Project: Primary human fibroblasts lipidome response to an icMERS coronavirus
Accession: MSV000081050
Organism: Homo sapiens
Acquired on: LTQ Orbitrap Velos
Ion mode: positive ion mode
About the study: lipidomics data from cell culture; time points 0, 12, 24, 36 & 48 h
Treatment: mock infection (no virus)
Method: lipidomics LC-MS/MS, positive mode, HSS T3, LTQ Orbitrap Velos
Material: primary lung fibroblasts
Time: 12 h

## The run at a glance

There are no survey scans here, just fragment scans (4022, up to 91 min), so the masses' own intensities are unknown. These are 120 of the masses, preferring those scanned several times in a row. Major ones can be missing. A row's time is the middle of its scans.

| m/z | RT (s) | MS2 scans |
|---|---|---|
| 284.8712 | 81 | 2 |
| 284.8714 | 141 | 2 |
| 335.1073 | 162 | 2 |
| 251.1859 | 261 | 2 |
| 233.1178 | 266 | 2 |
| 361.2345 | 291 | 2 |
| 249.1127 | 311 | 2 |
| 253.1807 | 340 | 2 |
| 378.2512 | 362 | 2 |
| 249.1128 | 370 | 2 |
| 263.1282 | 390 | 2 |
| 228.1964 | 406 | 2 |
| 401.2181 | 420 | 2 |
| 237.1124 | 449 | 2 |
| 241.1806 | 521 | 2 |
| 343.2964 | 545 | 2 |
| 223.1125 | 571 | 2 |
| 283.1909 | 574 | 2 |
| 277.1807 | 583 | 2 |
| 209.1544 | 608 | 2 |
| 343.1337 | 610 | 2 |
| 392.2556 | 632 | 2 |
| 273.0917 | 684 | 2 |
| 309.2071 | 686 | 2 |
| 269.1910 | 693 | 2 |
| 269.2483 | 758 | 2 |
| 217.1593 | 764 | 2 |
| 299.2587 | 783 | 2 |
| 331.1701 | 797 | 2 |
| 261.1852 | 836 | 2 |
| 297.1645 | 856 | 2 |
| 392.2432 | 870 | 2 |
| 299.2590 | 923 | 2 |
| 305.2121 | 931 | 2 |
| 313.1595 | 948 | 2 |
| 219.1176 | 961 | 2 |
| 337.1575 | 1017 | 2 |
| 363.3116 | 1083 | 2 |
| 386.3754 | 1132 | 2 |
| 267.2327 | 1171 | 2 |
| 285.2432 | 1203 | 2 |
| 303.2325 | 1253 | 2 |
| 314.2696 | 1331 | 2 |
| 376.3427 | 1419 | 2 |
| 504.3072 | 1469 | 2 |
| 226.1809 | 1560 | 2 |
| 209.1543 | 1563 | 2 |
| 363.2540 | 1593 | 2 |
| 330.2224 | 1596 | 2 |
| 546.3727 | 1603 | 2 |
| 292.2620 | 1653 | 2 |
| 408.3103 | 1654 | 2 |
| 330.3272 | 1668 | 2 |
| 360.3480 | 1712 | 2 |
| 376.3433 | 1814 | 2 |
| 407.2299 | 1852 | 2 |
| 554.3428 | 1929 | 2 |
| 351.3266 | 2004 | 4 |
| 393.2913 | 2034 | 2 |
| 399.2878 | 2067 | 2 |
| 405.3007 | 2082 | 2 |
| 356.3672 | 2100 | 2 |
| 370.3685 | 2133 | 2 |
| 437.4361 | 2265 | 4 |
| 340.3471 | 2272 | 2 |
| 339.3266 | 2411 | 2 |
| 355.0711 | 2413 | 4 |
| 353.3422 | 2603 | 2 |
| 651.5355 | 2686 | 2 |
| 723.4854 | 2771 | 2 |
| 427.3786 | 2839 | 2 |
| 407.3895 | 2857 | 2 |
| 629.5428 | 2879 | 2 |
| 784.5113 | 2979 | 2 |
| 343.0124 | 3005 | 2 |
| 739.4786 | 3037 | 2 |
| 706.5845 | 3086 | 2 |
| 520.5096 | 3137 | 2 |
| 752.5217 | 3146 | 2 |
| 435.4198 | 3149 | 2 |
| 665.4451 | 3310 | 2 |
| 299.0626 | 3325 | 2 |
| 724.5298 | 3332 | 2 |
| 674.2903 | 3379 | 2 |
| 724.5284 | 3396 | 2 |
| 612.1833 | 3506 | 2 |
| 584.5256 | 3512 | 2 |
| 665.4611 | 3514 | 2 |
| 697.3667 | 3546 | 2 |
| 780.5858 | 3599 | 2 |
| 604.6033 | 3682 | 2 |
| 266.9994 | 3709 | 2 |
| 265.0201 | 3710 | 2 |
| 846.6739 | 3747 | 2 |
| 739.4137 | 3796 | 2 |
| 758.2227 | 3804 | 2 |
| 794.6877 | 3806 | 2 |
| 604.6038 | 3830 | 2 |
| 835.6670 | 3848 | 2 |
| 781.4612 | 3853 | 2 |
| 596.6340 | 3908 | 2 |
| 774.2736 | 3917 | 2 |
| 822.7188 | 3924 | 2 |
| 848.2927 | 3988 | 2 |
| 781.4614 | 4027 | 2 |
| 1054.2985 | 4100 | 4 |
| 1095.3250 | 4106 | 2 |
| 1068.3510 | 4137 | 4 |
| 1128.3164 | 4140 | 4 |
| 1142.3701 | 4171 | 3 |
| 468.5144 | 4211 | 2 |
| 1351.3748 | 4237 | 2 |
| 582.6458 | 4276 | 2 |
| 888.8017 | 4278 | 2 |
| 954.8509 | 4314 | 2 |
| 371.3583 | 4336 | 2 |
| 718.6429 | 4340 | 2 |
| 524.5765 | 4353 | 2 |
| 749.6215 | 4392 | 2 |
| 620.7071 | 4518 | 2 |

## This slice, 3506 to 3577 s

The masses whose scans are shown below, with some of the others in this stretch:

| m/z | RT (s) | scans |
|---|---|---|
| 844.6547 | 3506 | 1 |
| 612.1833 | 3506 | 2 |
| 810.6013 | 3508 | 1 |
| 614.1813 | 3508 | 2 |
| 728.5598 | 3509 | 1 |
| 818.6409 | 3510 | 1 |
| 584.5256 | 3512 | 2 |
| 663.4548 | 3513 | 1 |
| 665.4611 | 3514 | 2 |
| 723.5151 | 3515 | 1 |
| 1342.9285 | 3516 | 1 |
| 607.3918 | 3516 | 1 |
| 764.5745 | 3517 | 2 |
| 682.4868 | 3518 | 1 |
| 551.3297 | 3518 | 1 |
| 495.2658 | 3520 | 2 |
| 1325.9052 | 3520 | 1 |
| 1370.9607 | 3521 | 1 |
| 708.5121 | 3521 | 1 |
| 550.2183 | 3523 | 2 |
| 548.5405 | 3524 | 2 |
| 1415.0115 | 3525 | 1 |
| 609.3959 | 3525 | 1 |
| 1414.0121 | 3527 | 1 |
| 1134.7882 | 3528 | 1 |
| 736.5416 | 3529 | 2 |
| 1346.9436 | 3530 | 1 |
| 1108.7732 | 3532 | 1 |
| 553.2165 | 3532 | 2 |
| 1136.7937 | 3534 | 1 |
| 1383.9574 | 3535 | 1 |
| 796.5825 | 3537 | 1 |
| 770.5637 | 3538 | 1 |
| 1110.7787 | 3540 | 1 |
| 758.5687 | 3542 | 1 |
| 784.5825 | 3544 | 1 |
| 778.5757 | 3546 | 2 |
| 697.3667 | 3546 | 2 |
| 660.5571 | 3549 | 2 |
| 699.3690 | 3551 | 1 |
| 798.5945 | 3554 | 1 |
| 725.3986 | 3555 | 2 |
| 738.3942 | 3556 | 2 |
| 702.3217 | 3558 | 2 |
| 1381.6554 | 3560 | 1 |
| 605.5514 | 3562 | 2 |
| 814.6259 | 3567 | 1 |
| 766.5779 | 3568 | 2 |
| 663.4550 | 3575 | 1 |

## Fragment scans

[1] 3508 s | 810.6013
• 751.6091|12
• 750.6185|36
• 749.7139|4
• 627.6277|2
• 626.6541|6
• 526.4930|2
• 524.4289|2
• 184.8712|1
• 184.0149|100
Best ion formula, uncertain: C46H85NO8P+.

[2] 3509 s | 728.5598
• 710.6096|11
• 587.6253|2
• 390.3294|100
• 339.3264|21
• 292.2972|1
C41H79NO7P+; most likely C41H78NO7P as [M+H]+. No structure assigned. Likely class: Glycerophospholipids. This scan alone may not settle the call.
Peak assignments:
- 339.3264 C22H43O2+

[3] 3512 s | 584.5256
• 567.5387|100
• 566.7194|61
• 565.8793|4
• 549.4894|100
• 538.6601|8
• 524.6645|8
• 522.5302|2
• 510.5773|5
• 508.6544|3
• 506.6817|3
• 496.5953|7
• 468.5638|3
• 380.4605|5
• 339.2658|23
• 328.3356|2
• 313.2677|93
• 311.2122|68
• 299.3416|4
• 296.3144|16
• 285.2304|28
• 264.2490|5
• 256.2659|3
Best ion formula, uncertain: C35H70NO5+. Much of the strong signal is not assigned to this ion.

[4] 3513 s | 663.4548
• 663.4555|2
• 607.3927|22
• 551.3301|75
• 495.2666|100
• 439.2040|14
[M+H]+ of C42H63O4P, probably Tris(2,4-di-tert-butylphenyl)phosphate, CC(C)(C)c1ccc(OP(=O)(Oc2ccc(C(C)(C)C)cc2C(C)(C)C)Oc2ccc(C(C)(C)C)cc2C(C)(C)C)c(C(C)(C)C)c1. Likely class: Organic phosphoric acids and derivatives.
Structure candidates for C42H63O4P [M+H]+, most likely first:
- 80% Tris(2,4-di-tert-butylphenyl)phosphate, CC(C)(C)c1ccc(OP(=O)(Oc2ccc(C(C)(C)C)cc2C(C)(C)C)Oc2ccc(C(C)(C)C)cc2C(C)(C)C)c(C(C)(C)C)c1
- 4% tris(3,5-ditert-butylphenyl) phosphate, CC(C)(C)c1cc(OP(=O)(Oc2cc(C(C)(C)C)cc(C(C)(C)C)c2)Oc2cc(C(C)(C)C)cc(C(C)(C)C)c2)cc(C(C)(C)C)c1
- 16% none of these
Peak assignments:
- 663.4555 C42H64O4P+ precursor
- 607.3927 C38H56O4P+ (loss of C4H8)
- 551.3301 C34H48O4P+ (loss of C8H16)
- 495.2666 C30H40O4P+ (loss of C12H24)
- 439.2040 C26H32O4P+

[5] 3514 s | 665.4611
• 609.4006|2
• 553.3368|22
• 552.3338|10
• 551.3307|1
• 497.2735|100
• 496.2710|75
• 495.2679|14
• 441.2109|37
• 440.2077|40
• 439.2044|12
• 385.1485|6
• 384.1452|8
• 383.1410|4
The ion is C42H64O4P+. What was isolated is the M+2 isotope of that ion.

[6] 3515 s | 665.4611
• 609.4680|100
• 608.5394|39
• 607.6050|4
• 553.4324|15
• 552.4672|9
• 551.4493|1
The ion is C42H64O4P+. What was isolated is the M+2 isotope of that ion.

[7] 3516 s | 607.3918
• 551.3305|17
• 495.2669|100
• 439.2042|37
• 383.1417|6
C38H56O4P+; most likely C38H55O4P as [M+H]+. No structure assigned. Likely class: Organic phosphoric acids and derivatives.
Structure candidates for C38H55O4P [M+H]+, most likely first:
- 16% CC(C)(C)c1ccc(OP(=O)(Oc2ccc(C(C)(C)C)cc2C(C)(C)C)Oc2ccc(C(C)(C)C)cc2C(C)(C)C)cc1 (in silico)
- 4% (2-tert-butylphenyl) bis(2,4-ditert-butylphenyl) phosphate, CC(C)(C)c1ccc(OP(=O)(Oc2ccccc2C(C)(C)C)Oc2ccc(C(C)(C)C)cc2C(C)(C)C)c(C(C)(C)C)c1
- 80% none of these
Peak assignments:
- 551.3305 C34H48O4P+ (loss of C4H8)
- 495.2669 C30H40O4P+ (loss of C8H16)
- 439.2042 C26H32O4P+ (loss of C12H24)
- 383.1417 C22H24O4P+

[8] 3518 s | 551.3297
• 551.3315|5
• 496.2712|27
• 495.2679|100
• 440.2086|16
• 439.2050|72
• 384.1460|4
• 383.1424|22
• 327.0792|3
C34H48O4P+; most likely C34H47O4P as [M+H]+. No structure assigned.
Structure candidates for C34H47O4P [M+H]+, most likely first:
- 19% bis(2,4-ditert-butylphenyl) phenyl phosphate, CC(C)(C)c1ccc(OP(=O)(Oc2ccccc2)Oc2ccc(C(C)(C)C)cc2C(C)(C)C)c(C(C)(C)C)c1
- 3% CC(C)(C)c1ccc(OP(=O)(Oc2ccc(C(C)(C)C)cc2)Oc2ccc(C(C)(C)C)cc2C(C)(C)C)cc1 (in silico)
- 78% none of these
Peak assignments:
- 551.3315 C34H48O4P+ precursor
- 495.2679 C30H40O4P+ (loss of C4H8)
- 439.2050 C26H32O4P+ (loss of C8H16)
- 383.1424 C22H24O4P+ (loss of C12H24)

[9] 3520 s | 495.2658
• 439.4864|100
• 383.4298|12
The ion is C30H40O4P+. This scan alone may not settle the call. Much of the strong signal is not assigned to this ion.

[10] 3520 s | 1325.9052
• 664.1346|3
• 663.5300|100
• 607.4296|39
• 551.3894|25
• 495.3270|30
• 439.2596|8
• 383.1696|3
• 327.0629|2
Best ion formula, uncertain: C84H127O8P2+. Another ion of the same compound would help confirm this. Much of the strong signal is not assigned to this ion.

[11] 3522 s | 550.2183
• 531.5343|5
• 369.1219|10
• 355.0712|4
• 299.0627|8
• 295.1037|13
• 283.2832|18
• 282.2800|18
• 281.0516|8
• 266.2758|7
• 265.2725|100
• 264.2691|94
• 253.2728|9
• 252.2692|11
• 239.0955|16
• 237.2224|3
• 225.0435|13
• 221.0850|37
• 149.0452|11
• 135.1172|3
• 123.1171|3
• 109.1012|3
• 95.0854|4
Likely siloxane background ion. This scan alone may not settle the call.

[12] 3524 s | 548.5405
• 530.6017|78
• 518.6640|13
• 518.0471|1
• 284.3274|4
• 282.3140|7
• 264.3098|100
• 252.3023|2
The ion is C36H70NO2+. This scan alone may not settle the call. Much of the strong signal is not assigned to this ion.

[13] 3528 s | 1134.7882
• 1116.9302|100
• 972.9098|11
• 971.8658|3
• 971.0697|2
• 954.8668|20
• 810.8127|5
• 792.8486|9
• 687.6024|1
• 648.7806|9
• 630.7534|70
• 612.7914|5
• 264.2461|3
Best ion formula, uncertain: C60H112NO18+. This scan alone may not settle the call. Much of the strong signal is not assigned to this ion.

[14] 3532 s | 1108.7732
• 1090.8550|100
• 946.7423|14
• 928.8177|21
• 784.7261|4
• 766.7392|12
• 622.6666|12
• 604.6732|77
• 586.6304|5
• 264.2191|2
Best ion formula, uncertain: C58H110NO18+. This scan alone may not settle the call. Much of the strong signal is not assigned to this ion.

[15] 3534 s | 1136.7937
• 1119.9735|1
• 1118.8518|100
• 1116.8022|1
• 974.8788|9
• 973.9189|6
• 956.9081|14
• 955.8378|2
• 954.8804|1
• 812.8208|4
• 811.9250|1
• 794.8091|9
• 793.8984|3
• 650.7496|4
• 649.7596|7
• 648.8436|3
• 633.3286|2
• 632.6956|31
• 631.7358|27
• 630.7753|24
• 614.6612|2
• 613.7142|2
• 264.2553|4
Best ion formula, uncertain: C60H112NO18+. What was isolated is the M+2 isotope of that ion.

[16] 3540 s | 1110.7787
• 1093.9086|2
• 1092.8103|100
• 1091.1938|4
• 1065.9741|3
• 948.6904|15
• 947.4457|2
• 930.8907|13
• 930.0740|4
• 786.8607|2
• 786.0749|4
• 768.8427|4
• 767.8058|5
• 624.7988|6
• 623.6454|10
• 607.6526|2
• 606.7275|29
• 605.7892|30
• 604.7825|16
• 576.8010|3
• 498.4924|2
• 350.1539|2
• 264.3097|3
Best ion formula, uncertain: C58H110NO18+. What was isolated is the M+2 isotope of that ion.

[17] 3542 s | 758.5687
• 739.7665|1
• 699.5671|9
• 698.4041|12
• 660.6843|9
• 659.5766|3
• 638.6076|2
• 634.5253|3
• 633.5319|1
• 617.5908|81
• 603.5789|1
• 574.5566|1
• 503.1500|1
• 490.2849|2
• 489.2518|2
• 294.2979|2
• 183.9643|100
Best ion formula, uncertain: C42H81NO8P+.
Peak assignments:
- 699.5671 C41H80O6P+ (loss of CHNO2)
- 617.5908 C41H77O3+ (loss of CH4NO5P)
- 183.9643 C2H3NO7P+

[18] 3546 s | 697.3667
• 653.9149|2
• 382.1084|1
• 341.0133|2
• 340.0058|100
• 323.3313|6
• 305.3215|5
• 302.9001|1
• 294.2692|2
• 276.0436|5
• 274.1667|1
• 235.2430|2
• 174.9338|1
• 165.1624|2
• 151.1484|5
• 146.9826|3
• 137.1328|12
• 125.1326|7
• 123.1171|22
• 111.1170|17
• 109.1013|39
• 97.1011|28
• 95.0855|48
Fragments with one fitting formula: 137.1328 C10H17+, 125.1326 C9H17+, 123.1171 C9H15+, 111.1170 C8H15+, 109.1013 C8H13+, 97.1011 C7H13+, 95.0855 C7H11+.

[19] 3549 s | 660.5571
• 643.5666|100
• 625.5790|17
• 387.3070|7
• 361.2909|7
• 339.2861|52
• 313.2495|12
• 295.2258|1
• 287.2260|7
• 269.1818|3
Best ion formula, uncertain: C41H74NO5+. Much of the strong signal is not assigned to this ion.

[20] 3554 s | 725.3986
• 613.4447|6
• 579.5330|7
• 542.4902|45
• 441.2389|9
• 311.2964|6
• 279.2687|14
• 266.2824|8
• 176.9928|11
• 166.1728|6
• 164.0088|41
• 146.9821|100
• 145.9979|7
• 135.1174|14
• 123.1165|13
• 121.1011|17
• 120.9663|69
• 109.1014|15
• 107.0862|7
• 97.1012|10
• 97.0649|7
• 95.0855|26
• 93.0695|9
Fragments with one fitting formula: 135.1174 C10H15+, 123.1165 C9H15+, 121.1011 C9H13+, 109.1014 C8H13+, 107.0862 C8H11+, 97.1012 C7H13+, 97.0649 C6H9O+, 95.0855 C7H11+, 93.0695 C7H9+.

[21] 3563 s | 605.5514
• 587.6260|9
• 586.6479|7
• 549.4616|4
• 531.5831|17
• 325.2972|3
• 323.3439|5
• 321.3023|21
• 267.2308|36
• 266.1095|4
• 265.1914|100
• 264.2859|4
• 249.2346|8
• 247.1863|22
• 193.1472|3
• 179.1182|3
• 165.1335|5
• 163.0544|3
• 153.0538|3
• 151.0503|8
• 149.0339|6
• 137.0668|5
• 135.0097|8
Best ion formula, uncertain: C39H73O4+. This scan alone may not settle the call.

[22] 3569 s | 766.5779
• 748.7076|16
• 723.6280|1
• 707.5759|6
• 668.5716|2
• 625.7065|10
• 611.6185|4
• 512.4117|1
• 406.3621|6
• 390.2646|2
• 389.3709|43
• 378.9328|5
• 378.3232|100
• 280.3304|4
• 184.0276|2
The ion is C44H81NO7P+. This scan alone may not settle the call.

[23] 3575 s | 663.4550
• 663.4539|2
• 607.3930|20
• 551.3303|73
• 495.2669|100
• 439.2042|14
[M+H]+ of C42H63O4P, probably Tris(2,4-di-tert-butylphenyl)phosphate, CC(C)(C)c1ccc(OP(=O)(Oc2ccc(C(C)(C)C)cc2C(C)(C)C)Oc2ccc(C(C)(C)C)cc2C(C)(C)C)c(C(C)(C)C)c1.
Structure candidates for C42H63O4P [M+H]+, most likely first:
- 80% Tris(2,4-di-tert-butylphenyl)phosphate, CC(C)(C)c1ccc(OP(=O)(Oc2ccc(C(C)(C)C)cc2C(C)(C)C)Oc2ccc(C(C)(C)C)cc2C(C)(C)C)c(C(C)(C)C)c1
- 4% tris(3,5-ditert-butylphenyl) phosphate, CC(C)(C)c1cc(OP(=O)(Oc2cc(C(C)(C)C)cc(C(C)(C)C)c2)Oc2cc(C(C)(C)C)cc(C(C)(C)C)c2)cc(C(C)(C)C)c1
- 16% none of these
Peak assignments:
- 663.4539 C42H64O4P+ precursor
- 607.3930 C38H56O4P+ (loss of C4H8)
- 551.3303 C34H48O4P+ (loss of C8H16)
- 495.2669 C30H40O4P+ (loss of C12H24)
- 439.2042 C26H32O4P+

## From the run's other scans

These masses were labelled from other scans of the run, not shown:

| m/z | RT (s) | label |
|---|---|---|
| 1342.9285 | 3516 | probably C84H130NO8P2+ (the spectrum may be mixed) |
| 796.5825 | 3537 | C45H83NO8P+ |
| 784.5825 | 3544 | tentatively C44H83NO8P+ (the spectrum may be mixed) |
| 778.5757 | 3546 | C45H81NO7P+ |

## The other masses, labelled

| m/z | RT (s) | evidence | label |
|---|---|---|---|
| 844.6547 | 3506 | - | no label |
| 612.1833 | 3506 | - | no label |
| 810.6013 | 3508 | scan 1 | tentatively C46H85NO8P+ |
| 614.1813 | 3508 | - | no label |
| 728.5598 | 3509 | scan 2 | probably C41H78NO7P [M+H]+ |
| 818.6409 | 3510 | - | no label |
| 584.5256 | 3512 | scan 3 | tentatively C35H70NO5+ (the spectrum may be mixed) |
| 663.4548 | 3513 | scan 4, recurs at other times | likely Tris(2,4-di-tert-butylphenyl)phosphate, C42H63O4P [M+H]+, usually a lab contaminant (perhaps background, or a peak's tail) |
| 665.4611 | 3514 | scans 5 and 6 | perhaps an isotope peak of C42H64O4P+ |
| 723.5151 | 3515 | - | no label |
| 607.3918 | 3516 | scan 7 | probably C38H55O4P [M+H]+ |
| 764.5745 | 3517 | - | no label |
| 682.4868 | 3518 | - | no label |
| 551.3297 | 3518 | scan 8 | probably C34H47O4P [M+H]+ |
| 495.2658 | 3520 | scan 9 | probably C30H40O4P+ (the spectrum may be mixed) |
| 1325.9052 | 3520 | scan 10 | tentatively C84H127O8P2+ (the spectrum may be mixed) |
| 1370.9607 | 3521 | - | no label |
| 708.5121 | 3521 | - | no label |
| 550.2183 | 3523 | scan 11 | probably a siloxane background ion |
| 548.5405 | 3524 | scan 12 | probably C36H70NO2+ (the spectrum may be mixed) |
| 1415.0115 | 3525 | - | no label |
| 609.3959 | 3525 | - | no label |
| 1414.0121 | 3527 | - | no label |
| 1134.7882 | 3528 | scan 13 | tentatively C60H112NO18+ (the spectrum may be mixed) |
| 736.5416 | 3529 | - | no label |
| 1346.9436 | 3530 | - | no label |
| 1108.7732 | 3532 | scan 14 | tentatively C58H110NO18+ (the spectrum may be mixed) |
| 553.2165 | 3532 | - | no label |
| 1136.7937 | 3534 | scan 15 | perhaps an isotope peak of C60H112NO18+ |
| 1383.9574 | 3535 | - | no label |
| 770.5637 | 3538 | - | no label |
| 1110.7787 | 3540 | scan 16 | perhaps an isotope peak of C58H110NO18+ |
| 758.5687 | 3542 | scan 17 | tentatively C42H81NO8P+ |
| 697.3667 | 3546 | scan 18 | no label |
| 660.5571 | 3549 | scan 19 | tentatively C41H74NO5+ (the spectrum may be mixed) |
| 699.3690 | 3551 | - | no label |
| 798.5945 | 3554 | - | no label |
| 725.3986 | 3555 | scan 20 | no label |
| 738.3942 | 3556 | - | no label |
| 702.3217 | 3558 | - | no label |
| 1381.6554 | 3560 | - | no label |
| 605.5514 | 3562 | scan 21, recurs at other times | tentatively C39H73O4+ (perhaps background, or a peak's tail) |
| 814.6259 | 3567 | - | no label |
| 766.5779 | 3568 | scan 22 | probably C44H81NO7P+ |
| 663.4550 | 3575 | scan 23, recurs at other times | likely Tris(2,4-di-tert-butylphenyl)phosphate, C42H63O4P [M+H]+, usually a lab contaminant (perhaps background, or a peak's tail) |